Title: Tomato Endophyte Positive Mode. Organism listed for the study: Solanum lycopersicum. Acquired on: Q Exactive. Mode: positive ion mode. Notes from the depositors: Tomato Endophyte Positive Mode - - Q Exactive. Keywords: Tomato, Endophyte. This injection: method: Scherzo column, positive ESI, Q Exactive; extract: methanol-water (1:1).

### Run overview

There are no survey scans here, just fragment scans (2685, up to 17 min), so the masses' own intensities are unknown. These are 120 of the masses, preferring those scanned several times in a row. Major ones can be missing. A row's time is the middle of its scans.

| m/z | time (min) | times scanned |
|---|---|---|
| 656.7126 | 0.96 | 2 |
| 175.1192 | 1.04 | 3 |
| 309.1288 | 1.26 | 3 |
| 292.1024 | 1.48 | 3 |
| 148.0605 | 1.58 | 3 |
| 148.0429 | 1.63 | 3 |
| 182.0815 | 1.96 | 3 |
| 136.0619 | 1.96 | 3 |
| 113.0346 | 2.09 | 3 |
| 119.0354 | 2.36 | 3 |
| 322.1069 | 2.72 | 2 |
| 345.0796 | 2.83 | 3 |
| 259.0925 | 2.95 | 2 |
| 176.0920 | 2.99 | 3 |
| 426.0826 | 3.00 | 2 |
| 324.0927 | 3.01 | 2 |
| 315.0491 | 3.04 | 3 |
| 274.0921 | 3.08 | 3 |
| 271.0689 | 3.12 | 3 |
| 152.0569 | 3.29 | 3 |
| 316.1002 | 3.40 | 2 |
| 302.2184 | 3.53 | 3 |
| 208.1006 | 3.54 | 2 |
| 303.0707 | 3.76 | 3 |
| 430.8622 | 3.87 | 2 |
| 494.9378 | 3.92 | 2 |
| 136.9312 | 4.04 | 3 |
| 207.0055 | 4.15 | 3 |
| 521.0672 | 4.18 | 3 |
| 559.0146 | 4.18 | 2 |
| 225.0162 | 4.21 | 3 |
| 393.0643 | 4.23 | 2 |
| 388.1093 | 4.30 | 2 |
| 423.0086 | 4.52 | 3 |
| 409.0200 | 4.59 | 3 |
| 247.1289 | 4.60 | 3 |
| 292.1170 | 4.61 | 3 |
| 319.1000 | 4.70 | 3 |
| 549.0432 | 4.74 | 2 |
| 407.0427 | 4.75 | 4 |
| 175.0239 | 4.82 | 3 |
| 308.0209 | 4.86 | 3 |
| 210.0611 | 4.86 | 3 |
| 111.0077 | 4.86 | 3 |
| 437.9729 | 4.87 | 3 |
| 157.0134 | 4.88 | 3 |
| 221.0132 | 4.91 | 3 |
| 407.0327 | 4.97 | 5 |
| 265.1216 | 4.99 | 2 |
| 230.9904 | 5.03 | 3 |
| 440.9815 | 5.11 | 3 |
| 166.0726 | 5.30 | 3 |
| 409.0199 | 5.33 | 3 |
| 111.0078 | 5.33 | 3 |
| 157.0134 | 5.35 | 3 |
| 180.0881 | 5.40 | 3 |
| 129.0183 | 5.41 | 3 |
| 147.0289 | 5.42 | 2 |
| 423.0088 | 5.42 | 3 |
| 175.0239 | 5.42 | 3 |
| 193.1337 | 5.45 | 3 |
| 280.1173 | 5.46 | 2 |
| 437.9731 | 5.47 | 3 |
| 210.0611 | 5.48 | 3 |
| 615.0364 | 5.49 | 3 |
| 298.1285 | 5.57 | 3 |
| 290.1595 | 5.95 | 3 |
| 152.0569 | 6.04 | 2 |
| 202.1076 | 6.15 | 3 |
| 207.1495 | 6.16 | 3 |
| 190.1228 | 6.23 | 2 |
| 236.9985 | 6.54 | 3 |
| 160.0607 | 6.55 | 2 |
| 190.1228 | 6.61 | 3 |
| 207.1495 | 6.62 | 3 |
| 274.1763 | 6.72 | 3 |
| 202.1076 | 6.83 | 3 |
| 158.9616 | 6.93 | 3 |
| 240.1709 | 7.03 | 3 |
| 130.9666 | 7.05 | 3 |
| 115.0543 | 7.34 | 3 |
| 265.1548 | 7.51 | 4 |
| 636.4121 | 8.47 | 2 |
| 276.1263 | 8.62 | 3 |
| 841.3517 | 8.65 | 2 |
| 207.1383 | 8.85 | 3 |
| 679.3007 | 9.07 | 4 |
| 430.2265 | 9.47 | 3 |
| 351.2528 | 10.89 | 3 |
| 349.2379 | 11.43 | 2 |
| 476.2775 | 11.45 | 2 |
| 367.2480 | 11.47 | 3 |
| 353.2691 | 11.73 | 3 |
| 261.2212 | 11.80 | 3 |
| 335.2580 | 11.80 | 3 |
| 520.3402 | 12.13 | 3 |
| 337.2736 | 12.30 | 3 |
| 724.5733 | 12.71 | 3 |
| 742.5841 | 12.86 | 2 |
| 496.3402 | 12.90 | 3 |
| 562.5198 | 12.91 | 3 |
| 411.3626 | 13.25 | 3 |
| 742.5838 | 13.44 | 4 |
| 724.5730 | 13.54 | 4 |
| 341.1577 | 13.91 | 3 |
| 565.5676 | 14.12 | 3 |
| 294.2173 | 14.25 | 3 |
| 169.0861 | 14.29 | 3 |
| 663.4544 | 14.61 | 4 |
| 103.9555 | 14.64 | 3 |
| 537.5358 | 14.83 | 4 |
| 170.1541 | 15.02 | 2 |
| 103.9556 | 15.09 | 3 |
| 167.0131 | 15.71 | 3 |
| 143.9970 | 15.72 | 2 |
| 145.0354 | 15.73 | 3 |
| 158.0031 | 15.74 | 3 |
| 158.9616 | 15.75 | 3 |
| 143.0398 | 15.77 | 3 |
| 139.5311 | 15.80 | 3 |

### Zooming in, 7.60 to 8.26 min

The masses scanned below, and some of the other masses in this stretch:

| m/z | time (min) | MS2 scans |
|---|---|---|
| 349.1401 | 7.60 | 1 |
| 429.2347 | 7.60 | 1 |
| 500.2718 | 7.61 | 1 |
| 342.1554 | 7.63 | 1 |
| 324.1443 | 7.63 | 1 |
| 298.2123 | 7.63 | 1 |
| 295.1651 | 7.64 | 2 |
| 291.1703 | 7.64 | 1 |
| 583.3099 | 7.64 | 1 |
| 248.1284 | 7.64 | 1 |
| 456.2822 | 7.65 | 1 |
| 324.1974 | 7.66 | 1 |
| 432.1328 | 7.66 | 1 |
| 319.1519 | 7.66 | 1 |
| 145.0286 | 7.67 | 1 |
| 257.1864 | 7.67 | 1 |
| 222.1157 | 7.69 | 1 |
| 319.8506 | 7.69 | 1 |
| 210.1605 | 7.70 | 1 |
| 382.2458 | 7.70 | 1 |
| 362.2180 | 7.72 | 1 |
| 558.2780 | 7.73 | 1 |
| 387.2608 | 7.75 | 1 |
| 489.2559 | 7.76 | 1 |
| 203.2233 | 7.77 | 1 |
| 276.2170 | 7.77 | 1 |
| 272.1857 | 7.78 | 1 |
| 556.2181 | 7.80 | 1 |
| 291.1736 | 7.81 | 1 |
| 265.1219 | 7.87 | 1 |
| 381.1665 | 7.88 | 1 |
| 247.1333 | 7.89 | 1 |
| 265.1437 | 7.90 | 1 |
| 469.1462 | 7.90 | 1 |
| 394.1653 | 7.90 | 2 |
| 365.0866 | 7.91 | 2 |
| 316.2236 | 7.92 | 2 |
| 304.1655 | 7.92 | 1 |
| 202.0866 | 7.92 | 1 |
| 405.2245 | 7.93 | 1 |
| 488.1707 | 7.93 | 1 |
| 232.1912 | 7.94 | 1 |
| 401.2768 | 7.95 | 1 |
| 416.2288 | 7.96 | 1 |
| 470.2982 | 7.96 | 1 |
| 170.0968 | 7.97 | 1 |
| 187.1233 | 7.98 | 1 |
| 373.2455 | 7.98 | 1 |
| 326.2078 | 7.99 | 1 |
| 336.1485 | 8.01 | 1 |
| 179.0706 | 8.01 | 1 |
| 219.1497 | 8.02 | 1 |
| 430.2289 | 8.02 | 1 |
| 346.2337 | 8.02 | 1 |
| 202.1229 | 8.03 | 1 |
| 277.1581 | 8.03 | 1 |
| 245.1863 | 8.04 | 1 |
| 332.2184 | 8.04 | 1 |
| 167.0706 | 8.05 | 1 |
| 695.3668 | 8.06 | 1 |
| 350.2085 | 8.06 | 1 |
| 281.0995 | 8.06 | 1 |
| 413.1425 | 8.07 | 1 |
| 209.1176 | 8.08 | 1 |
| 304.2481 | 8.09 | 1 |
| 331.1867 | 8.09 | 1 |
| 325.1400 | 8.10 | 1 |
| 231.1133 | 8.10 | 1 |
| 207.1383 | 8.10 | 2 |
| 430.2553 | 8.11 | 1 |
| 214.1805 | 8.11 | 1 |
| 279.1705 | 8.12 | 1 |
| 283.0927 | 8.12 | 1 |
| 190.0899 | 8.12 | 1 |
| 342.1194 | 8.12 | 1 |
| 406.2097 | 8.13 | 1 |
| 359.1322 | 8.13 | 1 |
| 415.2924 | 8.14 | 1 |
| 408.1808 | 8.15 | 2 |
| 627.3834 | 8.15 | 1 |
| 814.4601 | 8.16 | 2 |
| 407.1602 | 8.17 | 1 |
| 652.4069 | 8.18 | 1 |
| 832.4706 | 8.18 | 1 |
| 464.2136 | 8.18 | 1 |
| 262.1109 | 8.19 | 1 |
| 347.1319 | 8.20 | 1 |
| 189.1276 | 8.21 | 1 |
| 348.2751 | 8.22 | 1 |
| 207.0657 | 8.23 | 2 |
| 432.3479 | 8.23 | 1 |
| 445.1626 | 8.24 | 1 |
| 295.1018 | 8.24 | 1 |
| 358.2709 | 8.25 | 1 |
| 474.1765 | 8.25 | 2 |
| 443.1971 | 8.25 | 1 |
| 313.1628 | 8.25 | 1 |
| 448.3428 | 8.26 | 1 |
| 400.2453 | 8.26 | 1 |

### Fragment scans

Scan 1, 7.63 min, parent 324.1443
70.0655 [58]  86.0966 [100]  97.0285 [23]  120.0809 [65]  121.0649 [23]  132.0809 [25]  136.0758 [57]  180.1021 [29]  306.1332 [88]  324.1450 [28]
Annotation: The ion is C16H22NO6+. Confidence 1.00.
Peak formulas, by exact mass: m/z 70.0655 C4H8N+; m/z 86.0966 C5H12N+; m/z 97.0285 C5H5O2+; m/z 120.0809 C8H10N+; m/z 121.0649 C8H9O+; m/z 132.0809 C9H10N+ loss of C7H12O6; m/z 136.0758 C8H10NO+ loss of C8H12O5; m/z 180.1021 C10H14NO2+ loss of C6H8O4; m/z 306.1332 C16H20NO5+ loss of H2O; m/z 324.1450 precursor

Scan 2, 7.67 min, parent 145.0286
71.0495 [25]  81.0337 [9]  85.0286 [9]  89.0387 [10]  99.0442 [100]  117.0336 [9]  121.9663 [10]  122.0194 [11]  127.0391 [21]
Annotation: Best ion formula, uncertain: C9H5O2+. May be an in-source fragment. Much of the strong signal is not assigned to this ion.

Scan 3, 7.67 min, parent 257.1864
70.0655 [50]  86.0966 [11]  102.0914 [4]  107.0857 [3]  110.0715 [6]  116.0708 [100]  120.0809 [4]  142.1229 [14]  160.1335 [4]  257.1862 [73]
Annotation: Ion C13H25N2O3+, likely [M+H]+ of C13H24N2O3; structure open. Confidence 0.99.
Structure candidates for C13H24N2O3 [M+H]+, most likely first: 0.22 NCCCCCCCC(=O)N1CCCC1C(=O)O (in silico); 0.78 none of these
Peak formulas, by exact mass: m/z 70.0655 C4H8N+ loss of C9H17NO3; m/z 86.0966 C5H12N+ loss of C8H13NO3; m/z 116.0708 C5H10NO2+ loss of C8H15NO; m/z 142.1229 C8H16NO+ loss of C5H9NO2; m/z 160.1335 C8H18NO2+ loss of C5H7NO; m/z 257.1862 precursor

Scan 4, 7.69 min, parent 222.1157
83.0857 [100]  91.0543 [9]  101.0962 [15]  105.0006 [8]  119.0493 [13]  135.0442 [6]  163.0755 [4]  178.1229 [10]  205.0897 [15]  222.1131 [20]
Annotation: The ion is C9H20NO3S+. Confidence 0.98.
Peak formulas, by exact mass: m/z 83.0857 C6H11+ loss of C3H9NO3S; m/z 91.0543 C7H7+; m/z 101.0962 C6H13O+ loss of C3H7NO2S; m/z 105.0006 C3H5O2S+ loss of C6H15NO; m/z 119.0493 C8H7O+; m/z 205.0897 C9H17O3S+ loss of NH3

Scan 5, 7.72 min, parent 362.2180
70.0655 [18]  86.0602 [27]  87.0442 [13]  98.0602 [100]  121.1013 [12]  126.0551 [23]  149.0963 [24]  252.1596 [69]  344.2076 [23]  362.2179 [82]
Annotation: Level 4: C17H31NO7 | [M+H]+.
Peak formulas, by exact mass: m/z 70.0655 C4H8N+; m/z 86.0602 C4H8NO+; m/z 87.0442 C4H7O2+; m/z 98.0602 C5H8NO+; m/z 121.1013 C9H13+; m/z 126.0551 C6H8NO2+; m/z 149.0963 C10H13O+; m/z 252.1596 C14H22NO3+; m/z 344.2076 C17H30NO6+ loss of H2O; m/z 362.2179 precursor

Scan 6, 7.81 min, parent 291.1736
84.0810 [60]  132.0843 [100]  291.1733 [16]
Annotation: Ion C13H27N2O3S+, likely [M+H]+ of C13H26N2O3S; structure open. Confidence 1.00.
Peak formulas, by exact mass: m/z 84.0810 C5H10N+; m/z 132.0843 C6H14NS+ loss of C7H13NO3; m/z 291.1733 precursor

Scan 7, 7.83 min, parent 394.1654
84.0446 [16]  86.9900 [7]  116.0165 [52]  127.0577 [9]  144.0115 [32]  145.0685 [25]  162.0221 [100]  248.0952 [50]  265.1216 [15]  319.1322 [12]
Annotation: The ion is C15H28N3O7S+. Confidence 0.95.
Peak formulas, by exact mass: m/z 84.0446 C4H6NO+; m/z 86.9900 C3H3OS+; m/z 116.0165 C4H6NOS+; m/z 127.0577 C7H11S+; m/z 144.0115 C5H6NO2S+; m/z 145.0685 C7H13OS+; m/z 162.0221 C5H8NO3S+; m/z 248.0952 C10H18NO4S+ loss of C5H10N2O3; m/z 265.1216 C10H21N2O4S+ loss of C5H7NO3; m/z 319.1322 C13H23N2O5S+ loss of C2H5NO2

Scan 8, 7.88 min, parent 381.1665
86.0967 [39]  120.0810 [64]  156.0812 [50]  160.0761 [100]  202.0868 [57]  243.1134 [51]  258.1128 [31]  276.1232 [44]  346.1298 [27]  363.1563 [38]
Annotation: Ion C18H25N2O7+, likely [M+H]+ of C18H24N2O7; structure open. Confidence 0.99.
Structure candidates for C18H24N2O7 [M+H]+, most likely first: 0.10 COC(=O)C(N)Cc1cn(C2OC(CO)C(O)C(O)C2O)c2ccccc12 (in silico); 0.05 CNC(Cc1c(C2OC(CO)C(O)C(O)C2O)[nH]c2ccccc12)C(=O)O; 0.04 COC(=O)C(N)Cc1c(C2OC(CO)C(O)C(O)C2O)[nH]c2ccccc12 (in silico); 0.81 none of these
Peak formulas, by exact mass: m/z 86.0967 C5H12N+; m/z 120.0810 C8H10N+; m/z 156.0812 C11H10N+; m/z 160.0761 C10H10NO+; m/z 202.0868 C12H12NO2+ loss of C6H13NO5; m/z 243.1134 C14H15N2O2+ loss of C4H10O5; m/z 258.1128 C15H16NO3+ loss of C3H9NO4; m/z 276.1232 C15H18NO4+ loss of C3H7NO3; m/z 346.1298 C18H20NO6+ loss of H2O + NH3; m/z 363.1563 C18H23N2O6+ loss of H2O

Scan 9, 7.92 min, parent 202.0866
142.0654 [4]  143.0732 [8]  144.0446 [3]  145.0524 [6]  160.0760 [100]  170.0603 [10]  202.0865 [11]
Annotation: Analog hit: Indolelactic acid | O=C(O)C(O)Cc1c[nH]c2ccccc12 | [M+H-H2O]+ | delta +14.0157 | +CH2. That gives C12H12NO2+. The formula is firmer than the structure.
Peak formulas, by exact mass: m/z 142.0654 C10H8N+ loss of C2H4O2; m/z 144.0446 C9H6NO+ loss of C3H6O; m/z 160.0760 C10H10NO+ loss of C2H2O; m/z 170.0603 C11H8NO+ loss of CH4O; m/z 202.0865 precursor

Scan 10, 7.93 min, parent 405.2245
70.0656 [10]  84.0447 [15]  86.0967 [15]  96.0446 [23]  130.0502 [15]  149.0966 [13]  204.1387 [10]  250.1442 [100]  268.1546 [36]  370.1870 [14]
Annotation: Precursor loses H2O + NH3 to 370.1870. By mass alone: 149.0966 C10H13O+, 130.0502 C5H8NO3+, 96.0446 C5H6NO+, 86.0967 C5H12N+, 84.0447 C4H6NO+, 70.0656 C4H8N+. Commonly read as 84.0447 (glutamate or glutamine fragment), though other structures fit. No confident formula. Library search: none.

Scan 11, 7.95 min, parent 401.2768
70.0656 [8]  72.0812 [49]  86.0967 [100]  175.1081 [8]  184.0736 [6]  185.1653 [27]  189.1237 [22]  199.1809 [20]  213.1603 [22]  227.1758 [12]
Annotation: Ion C19H37N4O5+, likely [M+H]+ of C19H36N4O5; structure open. Confidence 0.97. Class: Polypeptides.
Peak formulas, by exact mass: m/z 70.0656 C4H8N+; m/z 72.0812 C4H10N+; m/z 86.0967 C5H12N+; m/z 175.1081 C7H15N2O3+; m/z 185.1653 C10H21N2O+; m/z 189.1237 C8H17N2O3+; m/z 199.1809 C11H23N2O+; m/z 213.1603 C11H21N2O2+ loss of C8H16N2O3; m/z 227.1758 C12H23N2O2+ loss of C7H14N2O3

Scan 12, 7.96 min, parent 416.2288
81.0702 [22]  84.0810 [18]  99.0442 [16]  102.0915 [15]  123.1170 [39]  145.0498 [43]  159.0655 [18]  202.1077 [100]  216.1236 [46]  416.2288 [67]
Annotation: Ion C20H34NO8+, likely [M+H]+ of C20H33NO8; structure open. Confidence 0.93.
Peak formulas, by exact mass: m/z 81.0702 C6H9+; m/z 84.0810 C5H10N+; m/z 99.0442 C5H7O2+; m/z 102.0915 C5H12NO+; m/z 123.1170 C9H15+; m/z 145.0498 C6H9O4+; m/z 159.0655 C7H11O4+; m/z 202.1077 C9H16NO4+; m/z 216.1236 C10H18NO4+; m/z 416.2288 precursor

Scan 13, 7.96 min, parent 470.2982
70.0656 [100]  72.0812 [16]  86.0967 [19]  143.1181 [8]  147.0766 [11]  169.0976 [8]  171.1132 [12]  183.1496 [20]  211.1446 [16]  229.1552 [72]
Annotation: Ion C22H40N5O6+, likely [M+H]+ of C22H39N5O6; structure open. Confidence 0.94.
Peak formulas, by exact mass: m/z 70.0656 C4H8N+; m/z 72.0812 C4H10N+; m/z 86.0967 C5H12N+; m/z 143.1181 C7H15N2O+; m/z 147.0766 C5H11N2O3+; m/z 169.0976 C8H13N2O2+; m/z 171.1132 C8H15N2O2+; m/z 183.1496 C10H19N2O+; m/z 211.1446 C11H19N2O2+; m/z 229.1552 C11H21N2O3+

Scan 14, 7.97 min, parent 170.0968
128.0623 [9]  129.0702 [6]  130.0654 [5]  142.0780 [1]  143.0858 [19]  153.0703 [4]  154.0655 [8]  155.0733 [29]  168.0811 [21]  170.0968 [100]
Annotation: The ion is C12H12N+. Confidence 1.00.
Peak formulas, by exact mass: m/z 128.0623 C10H8+•; m/z 129.0702 C10H9+ loss of C2H3N; m/z 130.0654 C9H8N+ loss of C3H4; m/z 143.0858 C11H11+ loss of HCN; m/z 153.0703 C12H9+ loss of NH3; m/z 154.0655 C11H8N+ loss of CH4; m/z 155.0733 C11H9N+•; m/z 170.0968 precursor

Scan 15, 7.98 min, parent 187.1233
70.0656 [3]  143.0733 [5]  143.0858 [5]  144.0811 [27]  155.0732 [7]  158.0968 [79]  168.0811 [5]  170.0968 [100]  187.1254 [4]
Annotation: Ion C12H15N2+, likely [M+H]+ of C12H14N2; structure open. Confidence 1.00.
Peak formulas, by exact mass: m/z 143.0858 C11H11+ loss of CH4N2; m/z 144.0811 C10H10N+ loss of C2H5N; m/z 158.0968 C11H12N+ loss of CH3N; m/z 170.0968 C12H12N+ loss of NH3; m/z 187.1254 precursor

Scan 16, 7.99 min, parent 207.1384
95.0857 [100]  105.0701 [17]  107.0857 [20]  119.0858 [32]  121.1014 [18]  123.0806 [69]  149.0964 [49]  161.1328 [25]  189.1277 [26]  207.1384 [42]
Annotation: The ion is C13H19O2+. Confidence 1.00.
Structure candidates for C13H18O2 [M+H]+, most likely first: 0.08 4-Oxo-b-ionone, CC(=O)C=CC1=C(C)C(=O)CCC1(C)C; 0.05 3,5,5-trimethyl-4-[(E)-3-oxobut-1-enyl]cyclohex-2-en-1-one, CC(=O)C=CC1C(C)=CC(=O)CC1(C)C; 0.87 none of these
Peak formulas, by exact mass: m/z 95.0857 C7H11+ loss of C6H8O2; m/z 105.0701 C8H9+ loss of C5H10O2; m/z 107.0857 C8H11+ loss of C5H8O2; m/z 119.0858 C9H11+ loss of C4H8O2; m/z 121.1014 C9H13+ loss of C4H6O2; m/z 123.0806 C8H11O+ loss of C5H8O; m/z 149.0964 C10H13O+ loss of C3H6O; m/z 161.1328 C12H17+ loss of CH2O2; m/z 189.1277 C13H17O+ loss of H2O; m/z 207.1384 precursor

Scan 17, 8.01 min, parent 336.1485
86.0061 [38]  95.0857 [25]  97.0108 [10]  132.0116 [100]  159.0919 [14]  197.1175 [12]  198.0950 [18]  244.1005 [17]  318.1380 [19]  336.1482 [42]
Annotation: Ion C14H26NO6S+, likely [M+H]+ of C14H25NO6S; structure open. Confidence 0.93.
Peak formulas, by exact mass: m/z 86.0061 C3H4NS+; m/z 95.0857 C7H11+; m/z 97.0108 C5H5S+; m/z 132.0116 C4H6NO2S+; m/z 197.1175 C11H17O3+ loss of C3H9NO3S; m/z 198.0950 C10H16NOS+ loss of C4H10O5; m/z 244.1005 C11H18NO3S+ loss of C3H8O3; m/z 318.1380 C14H24NO5S+ loss of H2O; m/z 336.1482 precursor

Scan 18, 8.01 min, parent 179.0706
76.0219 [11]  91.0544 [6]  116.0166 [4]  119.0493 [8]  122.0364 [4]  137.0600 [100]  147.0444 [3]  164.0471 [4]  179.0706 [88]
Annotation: The ion is C10H11O3+. Confidence 1.00.
Peak formulas, by exact mass: m/z 91.0544 C7H7+ loss of C3H4O3; m/z 119.0493 C8H7O+ loss of C2H4O2; m/z 137.0600 C8H9O2+ loss of C2H2O; m/z 179.0706 precursor

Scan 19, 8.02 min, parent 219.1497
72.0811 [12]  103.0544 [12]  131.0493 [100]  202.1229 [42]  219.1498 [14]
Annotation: Tentatively Cinnamoyl putrescin, NCCCCNC(=O)C=Cc1ccccc1 (C13H18N2O, [M+H]+). Confidence 0.67.
Structure candidates for C13H18N2O [M+H]+, most likely first: 0.67 Cinnamoyl putrescin, NCCCCNC(=O)C=Cc1ccccc1; 0.33 none of these
Peak formulas, by exact mass: m/z 72.0811 C4H10N+ loss of C9H9NO; m/z 103.0544 C8H7+ loss of C5H12N2O; m/z 131.0493 C9H7O+ loss of C4H12N2; m/z 202.1229 C13H16NO+ loss of NH3; m/z 219.1498 precursor

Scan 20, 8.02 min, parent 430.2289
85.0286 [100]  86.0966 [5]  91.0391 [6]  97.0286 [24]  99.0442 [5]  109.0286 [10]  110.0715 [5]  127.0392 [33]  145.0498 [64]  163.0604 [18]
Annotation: Ion C17H36NO11+, likely [M+NH4]+ of C17H32O11; structure open. Confidence 0.93. Class: Fatty Acyls.
Structure candidates for C17H32O11 [M+NH4]+, most likely first: 0.07 CCCCCOC1OC(CO)C(OC2OC(CO)C(O)C(O)C2O)C(O)C1O; 0.04 CCCC(C)OC1OC(COC2OC(CO)C(O)C(O)C2O)C(O)C(O)C1O; 0.03 Isopentyl gentiobioside, CC(C)CCOC1OC(COC2OC(CO)C(O)C(O)C2O)C(O)C(O)C1O; 0.86 none of these
Peak formulas, by exact mass: m/z 85.0286 C4H5O2+; m/z 91.0391 C3H7O3+; m/z 97.0286 C5H5O2+; m/z 99.0442 C5H7O2+; m/z 109.0286 C6H5O2+; m/z 127.0392 C6H7O3+; m/z 145.0498 C6H9O4+; m/z 163.0604 C6H11O5+

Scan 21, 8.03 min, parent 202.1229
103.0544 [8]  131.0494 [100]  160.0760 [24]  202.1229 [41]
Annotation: Elutes with scan 19, and the two masses fit one molecule, C13H18N2O, as [M+H]+ there and [M+H-NH3]+ here. That would make the ion C13H16NO+.
Peak formulas, by exact mass: m/z 103.0544 C8H7+ loss of C5H9NO; m/z 131.0494 C9H7O+ loss of C4H9N; m/z 160.0760 C10H10NO+ loss of C3H6; m/z 202.1229 precursor

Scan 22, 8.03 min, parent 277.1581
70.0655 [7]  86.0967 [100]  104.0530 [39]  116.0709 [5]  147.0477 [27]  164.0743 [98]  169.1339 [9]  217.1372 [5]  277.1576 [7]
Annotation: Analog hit: Leu-met | CSCCC(NC(=O)C(N)CC(C)C)C(=O)O | [M+H]+ | delta +14.0157 | +CH2. Ion C12H25N2O3S+, neutral C12H24N2O3S. Likely change: one more CH2 (methylated form or homolog). The scaffold is a hypothesis.
Peak formulas, by exact mass: m/z 70.0655 C4H8N+; m/z 86.0967 C5H12N+ loss of C7H13NO3S; m/z 104.0530 C4H10NS+ loss of C8H15NO3; m/z 116.0709 C5H10NO2+ loss of C7H15NOS; m/z 147.0477 C6H11O2S+ loss of C6H14N2O; m/z 164.0743 C6H14NO2S+ loss of C6H11NO; m/z 169.1339 C9H17N2O+ loss of C3H8O2S; m/z 277.1576 precursor

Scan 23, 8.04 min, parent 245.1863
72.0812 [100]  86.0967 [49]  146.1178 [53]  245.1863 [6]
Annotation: Ion C12H25N2O3+, likely [M+H]+ of C12H24N2O3; structure open. Confidence 1.00.
Peak formulas, by exact mass: m/z 72.0812 C4H10N+ loss of C8H15NO3; m/z 86.0967 C5H12N+ loss of C7H13NO3; m/z 146.1178 C7H16NO2+ loss of C5H9NO; m/z 245.1863 precursor

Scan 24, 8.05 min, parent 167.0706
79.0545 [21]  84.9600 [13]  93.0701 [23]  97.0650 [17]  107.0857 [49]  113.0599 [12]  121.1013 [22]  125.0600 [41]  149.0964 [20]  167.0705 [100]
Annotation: The ion is C9H11O3+. Confidence 1.00.
Peak formulas, by exact mass: m/z 79.0545 C6H7+ loss of C3H4O3; m/z 93.0701 C7H9+ loss of C2H2O3; m/z 97.0650 C6H9O+ loss of C3H2O2; m/z 113.0599 C6H9O2+ loss of C3H2O; m/z 125.0600 C7H9O2+ loss of C2H2O; m/z 167.0705 precursor

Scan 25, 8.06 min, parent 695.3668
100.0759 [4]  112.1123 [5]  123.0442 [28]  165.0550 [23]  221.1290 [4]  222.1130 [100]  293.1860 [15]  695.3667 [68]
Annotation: The ion is C37H51N4O9+. Confidence 0.99.
Peak formulas, by exact mass: m/z 100.0759 C5H10NO+; m/z 112.1123 C7H14N+; m/z 123.0442 C7H7O2+; m/z 165.0550 C9H9O3+; m/z 221.1290 C12H17N2O2+; m/z 222.1130 C12H16NO3+; m/z 293.1860 C16H25N2O3+; m/z 695.3667 precursor

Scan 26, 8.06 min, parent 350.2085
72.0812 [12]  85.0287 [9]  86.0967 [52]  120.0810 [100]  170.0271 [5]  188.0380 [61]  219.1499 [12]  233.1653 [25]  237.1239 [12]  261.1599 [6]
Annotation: Ion C18H28N3O4+, likely [M+H]+ of C18H27N3O4; structure open. Confidence 0.95.
Structure candidates for C18H27N3O4 [M+H]+, most likely first: 0.06 Leu-Phe-Ala, CC(C)CC(N)C(=O)NC(Cc1ccccc1)C(=O)NC(C)C(=O)O; 0.04 Phe-Leu-Ala, CC(C)CC(NC(=O)C(N)Cc1ccccc1)C(=O)NC(C)C(=O)O; 0.90 none of these
Peak formulas, by exact mass: m/z 72.0812 C4H10N+; m/z 85.0287 C4H5O2+; m/z 86.0967 C5H12N+; m/z 120.0810 C8H10N+; m/z 219.1499 C13H19N2O+ loss of C5H9NO3; m/z 233.1653 C14H21N2O+ loss of C4H7NO3; m/z 237.1239 C12H17N2O3+ loss of C6H11NO; m/z 261.1599 C15H21N2O2+ loss of C3H7NO2

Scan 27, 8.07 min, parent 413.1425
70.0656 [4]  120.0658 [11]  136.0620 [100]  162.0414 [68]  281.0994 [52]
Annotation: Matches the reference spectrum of N6-Threonylcarbamoyladenosine. Formula C15H20N6O8, ion [M+H]+, structure CC(O)C(NC(=O)Nc1ncnc2c1ncn2C1OC(CO)C(O)C1O)C(=O)O.
Peak formulas, by exact mass: m/z 120.0658 C4H10NO3+; m/z 136.0620 C5H6N5+ protonated adenine; m/z 162.0414 C6H4N5O+; m/z 281.0994 C10H13N6O4+ loss of C5H8O4

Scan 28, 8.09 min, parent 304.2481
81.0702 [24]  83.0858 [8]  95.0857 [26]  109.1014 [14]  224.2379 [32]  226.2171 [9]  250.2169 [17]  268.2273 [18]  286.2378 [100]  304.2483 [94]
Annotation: Ion C16H34NO4+, likely [M+H]+ of C16H33NO4; structure open. Confidence 0.95.
Peak formulas, by exact mass: m/z 81.0702 C6H9+; m/z 83.0858 C6H11+; m/z 95.0857 C7H11+; m/z 109.1014 C8H13+; m/z 224.2379 C15H30N+ loss of CH4O4; m/z 226.2171 C14H28NO+ loss of C2H6O3; m/z 250.2169 C16H28NO+ loss of 3 H2O; m/z 268.2273 C16H30NO2+ loss of 2 H2O; m/z 286.2378 C16H32NO3+ loss of H2O; m/z 304.2483 precursor

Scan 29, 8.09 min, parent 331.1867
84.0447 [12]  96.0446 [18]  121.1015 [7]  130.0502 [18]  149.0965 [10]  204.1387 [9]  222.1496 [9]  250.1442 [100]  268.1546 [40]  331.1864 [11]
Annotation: Ion C15H27N2O6+, likely [M+H]+ of C15H26N2O6; structure open. Confidence 0.87. Class: Carboxylic acids and derivatives.
Peak formulas, by exact mass: m/z 84.0447 C4H6NO+; m/z 96.0446 C5H6NO+; m/z 121.1015 C9H13+; m/z 130.0502 C5H8NO3+; m/z 149.0965 C10H13O+ loss of C5H14N2O5; m/z 204.1387 C13H18NO+; m/z 222.1496 C13H20NO2+ loss of C2H7NO4; m/z 250.1442 C14H20NO3+; m/z 268.1546 C14H22NO4+ loss of CH5NO2; m/z 331.1864 precursor

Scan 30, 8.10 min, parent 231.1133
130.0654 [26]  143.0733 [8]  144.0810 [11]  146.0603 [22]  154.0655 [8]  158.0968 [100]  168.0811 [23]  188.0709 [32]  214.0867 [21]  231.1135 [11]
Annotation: Neutral formula C13H14N2O2 ([M+H]+); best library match Tetrahydroharman-3-carboxylic acid, SMILES c12ccccc1[nH]c1c2CC(C(=O)O)NC1C. A positional isomer or stereoisomer could give the same spectrum.
Peak formulas, by exact mass: m/z 130.0654 C9H8N+ indolylmethyl (quinolinium); m/z 144.0810 C10H10N+ loss of C3H5NO2; m/z 146.0603 C9H8NO+ loss of C4H7NO; m/z 154.0655 C11H8N+ loss of C2H7NO2; m/z 158.0968 C11H12N+ loss of C2H3NO2; m/z 168.0811 C12H10N+ loss of CH5NO2; m/z 188.0709 C11H10NO2+ loss of C2H5N; m/z 214.0867 C13H12NO2+ loss of NH3; m/z 231.1135 precursor

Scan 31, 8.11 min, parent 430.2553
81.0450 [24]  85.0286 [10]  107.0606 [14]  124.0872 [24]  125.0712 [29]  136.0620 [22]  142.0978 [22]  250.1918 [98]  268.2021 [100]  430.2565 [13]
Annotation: Ion C20H36N3O7+, likely [M+H]+ of C20H35N3O7; structure open. Confidence 0.97.
Structure candidates for C20H35N3O7 [M+H]+, most likely first: 0.22 CCCCCCCC(=O)NC(COC1OC(CO)C(O)C(O)C1O)Cc1cnc[nH]1 (in silico); 0.78 none of these
Peak formulas, by exact mass: m/z 81.0450 C4H5N2+; m/z 85.0286 C4H5O2+; m/z 107.0606 C6H7N2+; m/z 124.0872 C6H10N3+; m/z 125.0712 C6H9N2O+; m/z 142.0978 C6H12N3O+; m/z 250.1918 C14H24N3O+ loss of C6H12O6; m/z 268.2021 C14H26N3O2+ loss of C6H10O5; m/z 430.2565 precursor

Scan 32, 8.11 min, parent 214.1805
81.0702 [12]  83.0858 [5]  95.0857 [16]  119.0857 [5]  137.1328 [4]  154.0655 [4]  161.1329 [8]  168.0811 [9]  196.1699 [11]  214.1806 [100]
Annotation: Ion C12H24NO2+, likely [M+H]+ of C12H23NO2; structure open. Confidence 0.77.
Structure candidates for C12H23NO2 [M+H]+, most likely first: 0.44 12-aminododec-5-enoic acid, NCCCCCCC=CCCCC(=O)O; 0.56 none of these
Peak formulas, by exact mass: m/z 81.0702 C6H9+ loss of C6H15NO2; m/z 83.0858 C6H11+ loss of C6H13NO2; m/z 95.0857 C7H11+ loss of C5H13NO2; m/z 119.0857 C9H11+; m/z 137.1328 C10H17+ loss of C2H7NO2; m/z 161.1329 C12H17+ loss of 2 H2O + NH3; m/z 196.1699 C12H22NO+ loss of H2O; m/z 214.1806 precursor

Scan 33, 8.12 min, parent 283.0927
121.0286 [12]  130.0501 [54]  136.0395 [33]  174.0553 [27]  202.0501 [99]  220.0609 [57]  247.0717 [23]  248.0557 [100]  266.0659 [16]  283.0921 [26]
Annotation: The ion is C12H15N2O6+. Confidence 1.00.
Peak formulas, by exact mass: m/z 121.0286 C7H5O2+ loss of C5H10N2O4; m/z 130.0501 C5H8NO3+ loss of C7H7NO3; m/z 136.0395 C7H6NO2+ loss of C5H9NO4; m/z 174.0553 C10H8NO2+ loss of C2H7NO4; m/z 202.0501 C11H8NO3+; m/z 220.0609 C11H10NO4+ loss of CH5NO2; m/z 247.0717 C12H11N2O4+ loss of 2 H2O; m/z 248.0557 C12H10NO5+ loss of H2O + NH3; m/z 266.0659 C12H12NO6+ loss of NH3; m/z 283.0921 precursor

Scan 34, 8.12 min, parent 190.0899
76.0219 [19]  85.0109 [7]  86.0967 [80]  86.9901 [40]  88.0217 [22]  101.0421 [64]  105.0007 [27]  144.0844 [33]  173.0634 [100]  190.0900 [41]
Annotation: Tentatively 2-(2-methylpropyl)-1,3-thiazolidine-4-carboxylic acid, CC(C)CC1NC(C(=O)O)CS1 (C8H15NO2S, [M+H]+). Confidence 0.68.
Structure candidates for C8H15NO2S [M+H]+, most likely first: 0.68 2-(2-methylpropyl)-1,3-thiazolidine-4-carboxylic acid, CC(C)CC1NC(C(=O)O)CS1; 0.05 2-butan-2-yl-1,3-thiazolidine-4-carboxylic acid, CCC(C)C1NC(C(=O)O)CS1; 0.27 none of these
Peak formulas, by exact mass: m/z 76.0219 C2H6NS+ loss of C6H10O2; m/z 85.0109 C4H5S+ loss of C4H11NO2; m/z 86.0967 C5H12N+ loss of C3H4O2S; m/z 86.9901 C3H3OS+ loss of C5H13NO; m/z 88.0217 C3H6NS+ loss of C5H10O2; m/z 101.0421 C5H9S+ loss of C3H7NO2; m/z 105.0007 C3H5O2S+ loss of C5H11N; m/z 144.0844 C7H14NS+ loss of CH2O2; m/z 173.0634 C8H13O2S+ loss of NH3; m/z 190.0900 precursor

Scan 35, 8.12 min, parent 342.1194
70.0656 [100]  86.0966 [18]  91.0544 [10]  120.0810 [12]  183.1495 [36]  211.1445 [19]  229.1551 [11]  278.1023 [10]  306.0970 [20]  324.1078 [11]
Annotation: Ion C15H20NO8+, likely [M+H]+ of C15H19NO8; structure open. Confidence 0.86.
Structure candidates for C15H19NO8 [M+H]+, most likely first: 0.17 O=C(O)C(Cc1ccccc1)NC(=O)C1OC(O)C(O)C(O)C1O (in silico); 0.04 O=C(O)C(Cc1ccccc1)NCC(=O)C(O)C(O)C(O)C(=O)O; 0.79 none of these
Peak formulas, by exact mass: m/z 70.0656 C4H8N+; m/z 86.0966 C5H12N+; m/z 91.0544 C7H7+; m/z 120.0810 C8H10N+; m/z 278.1023 C14H16NO5+ loss of CH2O2 + H2O; m/z 306.0970 C15H16NO6+ loss of 2 H2O; m/z 324.1078 C15H18NO7+ loss of H2O

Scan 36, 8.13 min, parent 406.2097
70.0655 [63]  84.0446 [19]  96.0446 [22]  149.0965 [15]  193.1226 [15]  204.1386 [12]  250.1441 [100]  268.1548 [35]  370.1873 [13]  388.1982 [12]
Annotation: Best ion formula, uncertain: C18H32NO9+. A better scan would help confirm this. Confidence 0.76.
Peak formulas, by exact mass: m/z 149.0965 C10H13O+; m/z 193.1226 C12H17O2+; m/z 204.1386 C13H18NO+; m/z 268.1548 C14H22NO4+ loss of C4H10O5; m/z 370.1873 C18H28NO7+ loss of 2 H2O; m/z 388.1982 C18H30NO8+ loss of H2O

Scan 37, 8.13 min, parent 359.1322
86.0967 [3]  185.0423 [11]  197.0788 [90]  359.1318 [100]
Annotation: Ion C14H24NaO9+, likely [M+Na]+ of C14H24O9; structure open. Confidence 0.71.
Peak formulas, by exact mass: m/z 185.0423 C6H10NaO5+ loss of C8H14O4; m/z 197.0788 C8H14NaO4+ loss of C6H10O5; m/z 359.1318 precursor

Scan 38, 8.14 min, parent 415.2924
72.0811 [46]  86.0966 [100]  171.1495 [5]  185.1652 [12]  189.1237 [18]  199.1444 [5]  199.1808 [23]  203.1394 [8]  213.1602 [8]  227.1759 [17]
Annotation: Ion C20H39N4O5+, likely [M+H]+ of C20H38N4O5; structure open. Confidence 0.97.
Peak formulas, by exact mass: m/z 72.0811 C4H10N+; m/z 86.0966 C5H12N+; m/z 171.1495 C9H19N2O+; m/z 185.1652 C10H21N2O+; m/z 189.1237 C8H17N2O3+; m/z 199.1444 C10H19N2O2+; m/z 199.1808 C11H23N2O+; m/z 203.1394 C9H19N2O3+; m/z 213.1602 C11H21N2O2+; m/z 227.1759 C12H23N2O2+ loss of C8H16N2O3

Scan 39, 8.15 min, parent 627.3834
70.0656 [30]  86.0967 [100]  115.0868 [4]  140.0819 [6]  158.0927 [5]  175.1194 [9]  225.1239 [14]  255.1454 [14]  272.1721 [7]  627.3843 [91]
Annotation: Best ion formula, uncertain: C28H51N8O8+. Confidence 0.81.
Peak formulas, by exact mass: m/z 70.0656 C4H8N+; m/z 86.0967 C5H12N+; m/z 115.0868 C5H11N2O+; m/z 140.0819 C6H10N3O+; m/z 158.0927 C6H12N3O2+; m/z 175.1194 C6H15N4O2+; m/z 225.1239 C11H17N2O3+; m/z 272.1721 C11H22N5O3+; m/z 627.3843 precursor

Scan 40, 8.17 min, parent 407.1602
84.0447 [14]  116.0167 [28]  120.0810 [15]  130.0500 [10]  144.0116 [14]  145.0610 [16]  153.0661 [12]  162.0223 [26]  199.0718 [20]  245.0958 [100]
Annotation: Best ion formula, uncertain: C15H27N4O7S+. Confidence 0.53.
Peak formulas, by exact mass: m/z 84.0447 C4H6NO+; m/z 116.0167 C4H6NOS+; m/z 120.0810 C8H10N+; m/z 130.0500 C5H8NO3+; m/z 144.0116 C5H6NO2S+; m/z 145.0610 C5H9N2O3+; m/z 153.0661 C7H9N2O2+; m/z 162.0223 C5H8NO3S+; m/z 199.0718 C8H11N2O4+; m/z 245.0958 C10H17N2O3S+ loss of C5H10N2O4

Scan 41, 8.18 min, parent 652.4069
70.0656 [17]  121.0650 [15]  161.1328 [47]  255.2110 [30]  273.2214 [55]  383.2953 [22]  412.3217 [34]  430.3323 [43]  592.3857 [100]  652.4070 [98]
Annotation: Ion C35H58NO10+, likely [M+H]+ of C35H57NO10; structure open. Confidence 0.98.
Structure candidates for C35H57NO10 [M+H]+, most likely first: 0.11 CC(=O)OC1CC(CO)CNC12OC1CC3C4CCC5CC(OC6OC(CO)C(O)C(O)C6O)CCC5(C)C4CCC3(C)C1C2C (in silico); 0.89 none of these
Peak formulas, by exact mass: m/z 70.0656 C4H8N+; m/z 121.0650 C8H9O+; m/z 161.1328 C12H17+; m/z 255.2110 C19H27+; m/z 273.2214 C19H29O+; m/z 383.2953 C26H39O2+; m/z 412.3217 C27H42NO2+; m/z 430.3323 C27H44NO3+; m/z 592.3857 C33H54NO8+ loss of C2H4O2; m/z 652.4070 precursor

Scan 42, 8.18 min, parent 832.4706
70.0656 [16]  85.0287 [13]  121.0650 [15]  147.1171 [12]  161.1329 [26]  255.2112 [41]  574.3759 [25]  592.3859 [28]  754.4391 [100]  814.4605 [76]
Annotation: Best ion formula, uncertain: C41H70NO16+. Confidence 0.78.
Peak formulas, by exact mass: m/z 70.0656 C4H8N+; m/z 85.0287 C4H5O2+; m/z 121.0650 C8H9O+; m/z 147.1171 C11H15+; m/z 161.1329 C12H17+; m/z 255.2112 C19H27+; m/z 574.3759 C33H52NO7+; m/z 592.3859 C33H54NO8+; m/z 754.4391 C39H64NO13+ loss of C2H6O3; m/z 814.4605 C41H68NO15+ loss of H2O

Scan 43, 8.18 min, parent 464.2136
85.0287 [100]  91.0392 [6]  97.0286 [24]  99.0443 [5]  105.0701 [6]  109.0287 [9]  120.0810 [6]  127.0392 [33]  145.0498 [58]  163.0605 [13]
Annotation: Ion C20H34NO11+, likely [M+NH4]+ of C20H30O11; structure open. Confidence 0.99. Class: Organooxygen compounds.
Structure candidates for C20H30O11 [M+NH4]+, most likely first: 0.13 OCC1OC(OCC2OC(OCCc3ccccc3)C(O)C(O)C2O)C(O)C(O)C1O; 0.07 Phenethyl sophoroside, OCC1OC(OC2C(OCCc3ccccc3)OC(CO)C(O)C2O)C(O)C(O)C1O; 0.80 none of these
Peak formulas, by exact mass: m/z 85.0287 C4H5O2+; m/z 91.0392 C3H7O3+; m/z 97.0286 C5H5O2+; m/z 99.0443 C5H7O2+; m/z 105.0701 C8H9+; m/z 109.0287 C6H5O2+; m/z 127.0392 C6H7O3+; m/z 145.0498 C6H9O4+; m/z 163.0605 C6H11O5+

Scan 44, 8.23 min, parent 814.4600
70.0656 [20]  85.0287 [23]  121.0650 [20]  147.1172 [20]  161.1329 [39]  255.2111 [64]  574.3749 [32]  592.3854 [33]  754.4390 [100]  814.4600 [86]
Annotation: Ion C41H68NO15+, likely [M+H]+ of C41H67NO15; structure open. Confidence 0.75. Class: Steroids and steroid derivatives.
Peak formulas, by exact mass: m/z 70.0656 C4H8N+; m/z 85.0287 C4H5O2+; m/z 121.0650 C8H9O+; m/z 147.1172 C11H15+; m/z 161.1329 C12H17+; m/z 255.2111 C19H27+; m/z 574.3749 C33H52NO7+; m/z 592.3854 C33H54NO8+; m/z 754.4390 C39H64NO13+ loss of C2H4O2; m/z 814.4600 precursor

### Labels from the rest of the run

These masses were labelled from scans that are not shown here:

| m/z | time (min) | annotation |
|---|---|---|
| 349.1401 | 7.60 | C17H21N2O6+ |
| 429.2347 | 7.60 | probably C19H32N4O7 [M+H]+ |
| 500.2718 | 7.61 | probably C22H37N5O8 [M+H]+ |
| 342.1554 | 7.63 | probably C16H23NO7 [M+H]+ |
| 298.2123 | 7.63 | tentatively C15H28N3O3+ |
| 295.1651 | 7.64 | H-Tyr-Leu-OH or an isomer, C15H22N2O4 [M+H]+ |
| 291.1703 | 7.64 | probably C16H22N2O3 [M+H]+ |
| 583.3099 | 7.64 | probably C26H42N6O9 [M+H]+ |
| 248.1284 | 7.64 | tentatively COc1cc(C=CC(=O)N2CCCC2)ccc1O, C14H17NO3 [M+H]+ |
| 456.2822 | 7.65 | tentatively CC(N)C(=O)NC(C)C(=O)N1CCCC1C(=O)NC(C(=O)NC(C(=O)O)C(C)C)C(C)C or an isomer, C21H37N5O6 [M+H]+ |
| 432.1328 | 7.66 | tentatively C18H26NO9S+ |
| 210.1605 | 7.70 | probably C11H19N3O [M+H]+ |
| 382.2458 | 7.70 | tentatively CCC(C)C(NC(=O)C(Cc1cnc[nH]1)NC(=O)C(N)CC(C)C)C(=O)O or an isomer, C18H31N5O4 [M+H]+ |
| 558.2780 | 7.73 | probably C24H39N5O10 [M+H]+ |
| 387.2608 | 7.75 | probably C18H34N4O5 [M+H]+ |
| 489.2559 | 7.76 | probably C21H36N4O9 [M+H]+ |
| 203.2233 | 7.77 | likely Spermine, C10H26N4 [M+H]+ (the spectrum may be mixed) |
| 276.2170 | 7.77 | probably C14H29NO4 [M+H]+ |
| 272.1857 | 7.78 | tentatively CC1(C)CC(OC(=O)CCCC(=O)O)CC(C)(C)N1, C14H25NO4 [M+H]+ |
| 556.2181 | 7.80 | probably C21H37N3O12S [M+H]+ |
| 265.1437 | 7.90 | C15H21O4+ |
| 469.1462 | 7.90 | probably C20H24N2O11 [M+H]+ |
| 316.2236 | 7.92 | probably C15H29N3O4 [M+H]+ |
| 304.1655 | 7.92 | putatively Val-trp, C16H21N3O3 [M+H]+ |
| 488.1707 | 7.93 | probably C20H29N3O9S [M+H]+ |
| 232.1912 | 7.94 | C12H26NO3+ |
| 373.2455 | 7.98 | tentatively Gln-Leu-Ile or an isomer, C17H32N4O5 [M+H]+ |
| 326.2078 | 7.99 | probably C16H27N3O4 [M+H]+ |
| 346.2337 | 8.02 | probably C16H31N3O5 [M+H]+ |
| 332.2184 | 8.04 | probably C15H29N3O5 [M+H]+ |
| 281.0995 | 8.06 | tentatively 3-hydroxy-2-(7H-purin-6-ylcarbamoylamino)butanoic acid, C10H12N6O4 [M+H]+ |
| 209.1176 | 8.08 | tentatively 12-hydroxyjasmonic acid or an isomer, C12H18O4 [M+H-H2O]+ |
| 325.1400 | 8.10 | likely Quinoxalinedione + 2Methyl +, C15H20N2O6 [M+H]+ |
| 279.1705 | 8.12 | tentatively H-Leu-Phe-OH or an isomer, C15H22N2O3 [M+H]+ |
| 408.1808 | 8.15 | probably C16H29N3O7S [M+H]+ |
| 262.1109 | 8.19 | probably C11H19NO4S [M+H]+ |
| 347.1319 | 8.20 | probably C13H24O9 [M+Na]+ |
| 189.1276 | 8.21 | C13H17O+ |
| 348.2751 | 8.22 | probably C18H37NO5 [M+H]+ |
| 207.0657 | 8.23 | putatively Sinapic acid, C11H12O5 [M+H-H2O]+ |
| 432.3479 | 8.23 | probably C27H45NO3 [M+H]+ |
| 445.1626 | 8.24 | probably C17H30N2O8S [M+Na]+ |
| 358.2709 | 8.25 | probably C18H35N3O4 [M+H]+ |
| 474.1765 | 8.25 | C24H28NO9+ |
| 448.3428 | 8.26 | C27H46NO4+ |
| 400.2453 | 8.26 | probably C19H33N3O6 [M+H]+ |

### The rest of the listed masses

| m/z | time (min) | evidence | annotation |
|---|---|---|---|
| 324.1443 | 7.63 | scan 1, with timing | probably [M+H-H2O]+ of the molecule that gives 342.1554 (C16H23NO7) |
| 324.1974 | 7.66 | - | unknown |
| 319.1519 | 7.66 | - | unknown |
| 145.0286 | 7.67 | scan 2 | tentatively C9H5O2+ (the spectrum may be mixed) |
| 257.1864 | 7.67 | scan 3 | probably C13H24N2O3 [M+H]+ |
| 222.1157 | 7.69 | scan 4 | C9H20NO3S+ |
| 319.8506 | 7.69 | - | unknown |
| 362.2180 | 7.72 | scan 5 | probably C17H31NO7 [M+H]+ |
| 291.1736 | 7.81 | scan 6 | probably C13H26N2O3S [M+H]+ |
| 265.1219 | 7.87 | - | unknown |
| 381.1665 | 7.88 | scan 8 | probably C18H24N2O7 [M+H]+ |
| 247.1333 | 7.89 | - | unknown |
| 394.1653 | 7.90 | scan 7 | C15H28N3O7S+ |
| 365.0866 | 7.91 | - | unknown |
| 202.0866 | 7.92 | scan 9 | C12H12NO2+ |
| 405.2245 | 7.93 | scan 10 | unknown |
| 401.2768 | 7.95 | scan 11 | probably C19H36N4O5 [M+H]+ |
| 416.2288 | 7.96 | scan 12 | probably C20H33NO8 [M+H]+ |
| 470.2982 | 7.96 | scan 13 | probably C22H39N5O6 [M+H]+ |
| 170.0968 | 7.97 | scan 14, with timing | probably [M+H-NH3]+ of the molecule that gives 187.1233 (C12H14N2) |
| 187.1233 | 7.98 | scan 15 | probably C12H14N2 [M+H]+ |
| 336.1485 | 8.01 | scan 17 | probably C14H25NO6S [M+H]+ |
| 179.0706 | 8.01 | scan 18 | C10H11O3+ |
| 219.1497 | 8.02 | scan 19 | tentatively Cinnamoyl putrescin, C13H18N2O [M+H]+ |
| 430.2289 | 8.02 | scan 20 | probably C17H32O11 [M+NH4]+ |
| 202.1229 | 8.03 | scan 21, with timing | probably [M+H-NH3]+ of the molecule that gives 219.1497 (tentatively Cinnamoyl putrescin) |
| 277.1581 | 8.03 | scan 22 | probably C12H24N2O3S [M+H]+ |
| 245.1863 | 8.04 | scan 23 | probably C12H24N2O3 [M+H]+ |
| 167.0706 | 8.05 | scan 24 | C9H11O3+ |
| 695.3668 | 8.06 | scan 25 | C37H51N4O9+ |
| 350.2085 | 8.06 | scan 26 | probably C18H27N3O4 [M+H]+ |
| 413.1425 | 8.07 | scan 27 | putatively N6-Threonylcarbamoyladenosine, C15H20N6O8 [M+H]+ |
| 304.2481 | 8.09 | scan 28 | probably C16H33NO4 [M+H]+ |
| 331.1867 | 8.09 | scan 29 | probably C15H26N2O6 [M+H]+ |
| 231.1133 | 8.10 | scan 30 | putatively Tetrahydroharman-3-carboxylic acid, C13H14N2O2 [M+H]+ |
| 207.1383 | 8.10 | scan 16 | C13H19O2+ |
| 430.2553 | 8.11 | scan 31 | probably C20H35N3O7 [M+H]+ |
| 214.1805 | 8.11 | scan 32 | probably C12H23NO2 [M+H]+ |
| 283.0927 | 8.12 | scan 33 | C12H15N2O6+ |
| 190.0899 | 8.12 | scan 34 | tentatively 2-(2-methylpropyl)-1,3-thiazolidine-4-carboxylic acid, C8H15NO2S [M+H]+ |
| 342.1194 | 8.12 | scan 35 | probably C15H19NO8 [M+H]+ |
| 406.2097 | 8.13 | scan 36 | tentatively C18H32NO9+ |
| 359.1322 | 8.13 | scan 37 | probably C14H24O9 [M+Na]+ |
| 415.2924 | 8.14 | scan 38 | probably C20H38N4O5 [M+H]+ |
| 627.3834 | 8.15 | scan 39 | tentatively C28H51N8O8+ |
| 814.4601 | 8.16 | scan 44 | probably C41H67NO15 [M+H]+ |
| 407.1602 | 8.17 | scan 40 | tentatively C15H27N4O7S+ |
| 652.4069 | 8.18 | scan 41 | probably C35H57NO10 [M+H]+ |
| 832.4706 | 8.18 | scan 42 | tentatively C41H70NO16+ |
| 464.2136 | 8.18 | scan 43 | probably C20H30O11 [M+NH4]+ |
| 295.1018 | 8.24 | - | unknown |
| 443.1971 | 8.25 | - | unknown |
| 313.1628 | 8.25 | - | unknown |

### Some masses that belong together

- At 7.63 min, 2 masses probably come from one molecule, C16H23NO7: 342.1554 [M+H]+ and 324.1443 [M+H-H2O]+.
- At 7.98 min, 2 masses probably come from one molecule, C12H14N2: 187.1233 [M+H]+ and 170.0968 [M+H-NH3]+.
- At 8.02 min, 2 masses probably come from one molecule, tentatively Cinnamoyl putrescin (C13H18N2O): 219.1497 [M+H]+ and 202.1229 [M+H-NH3]+.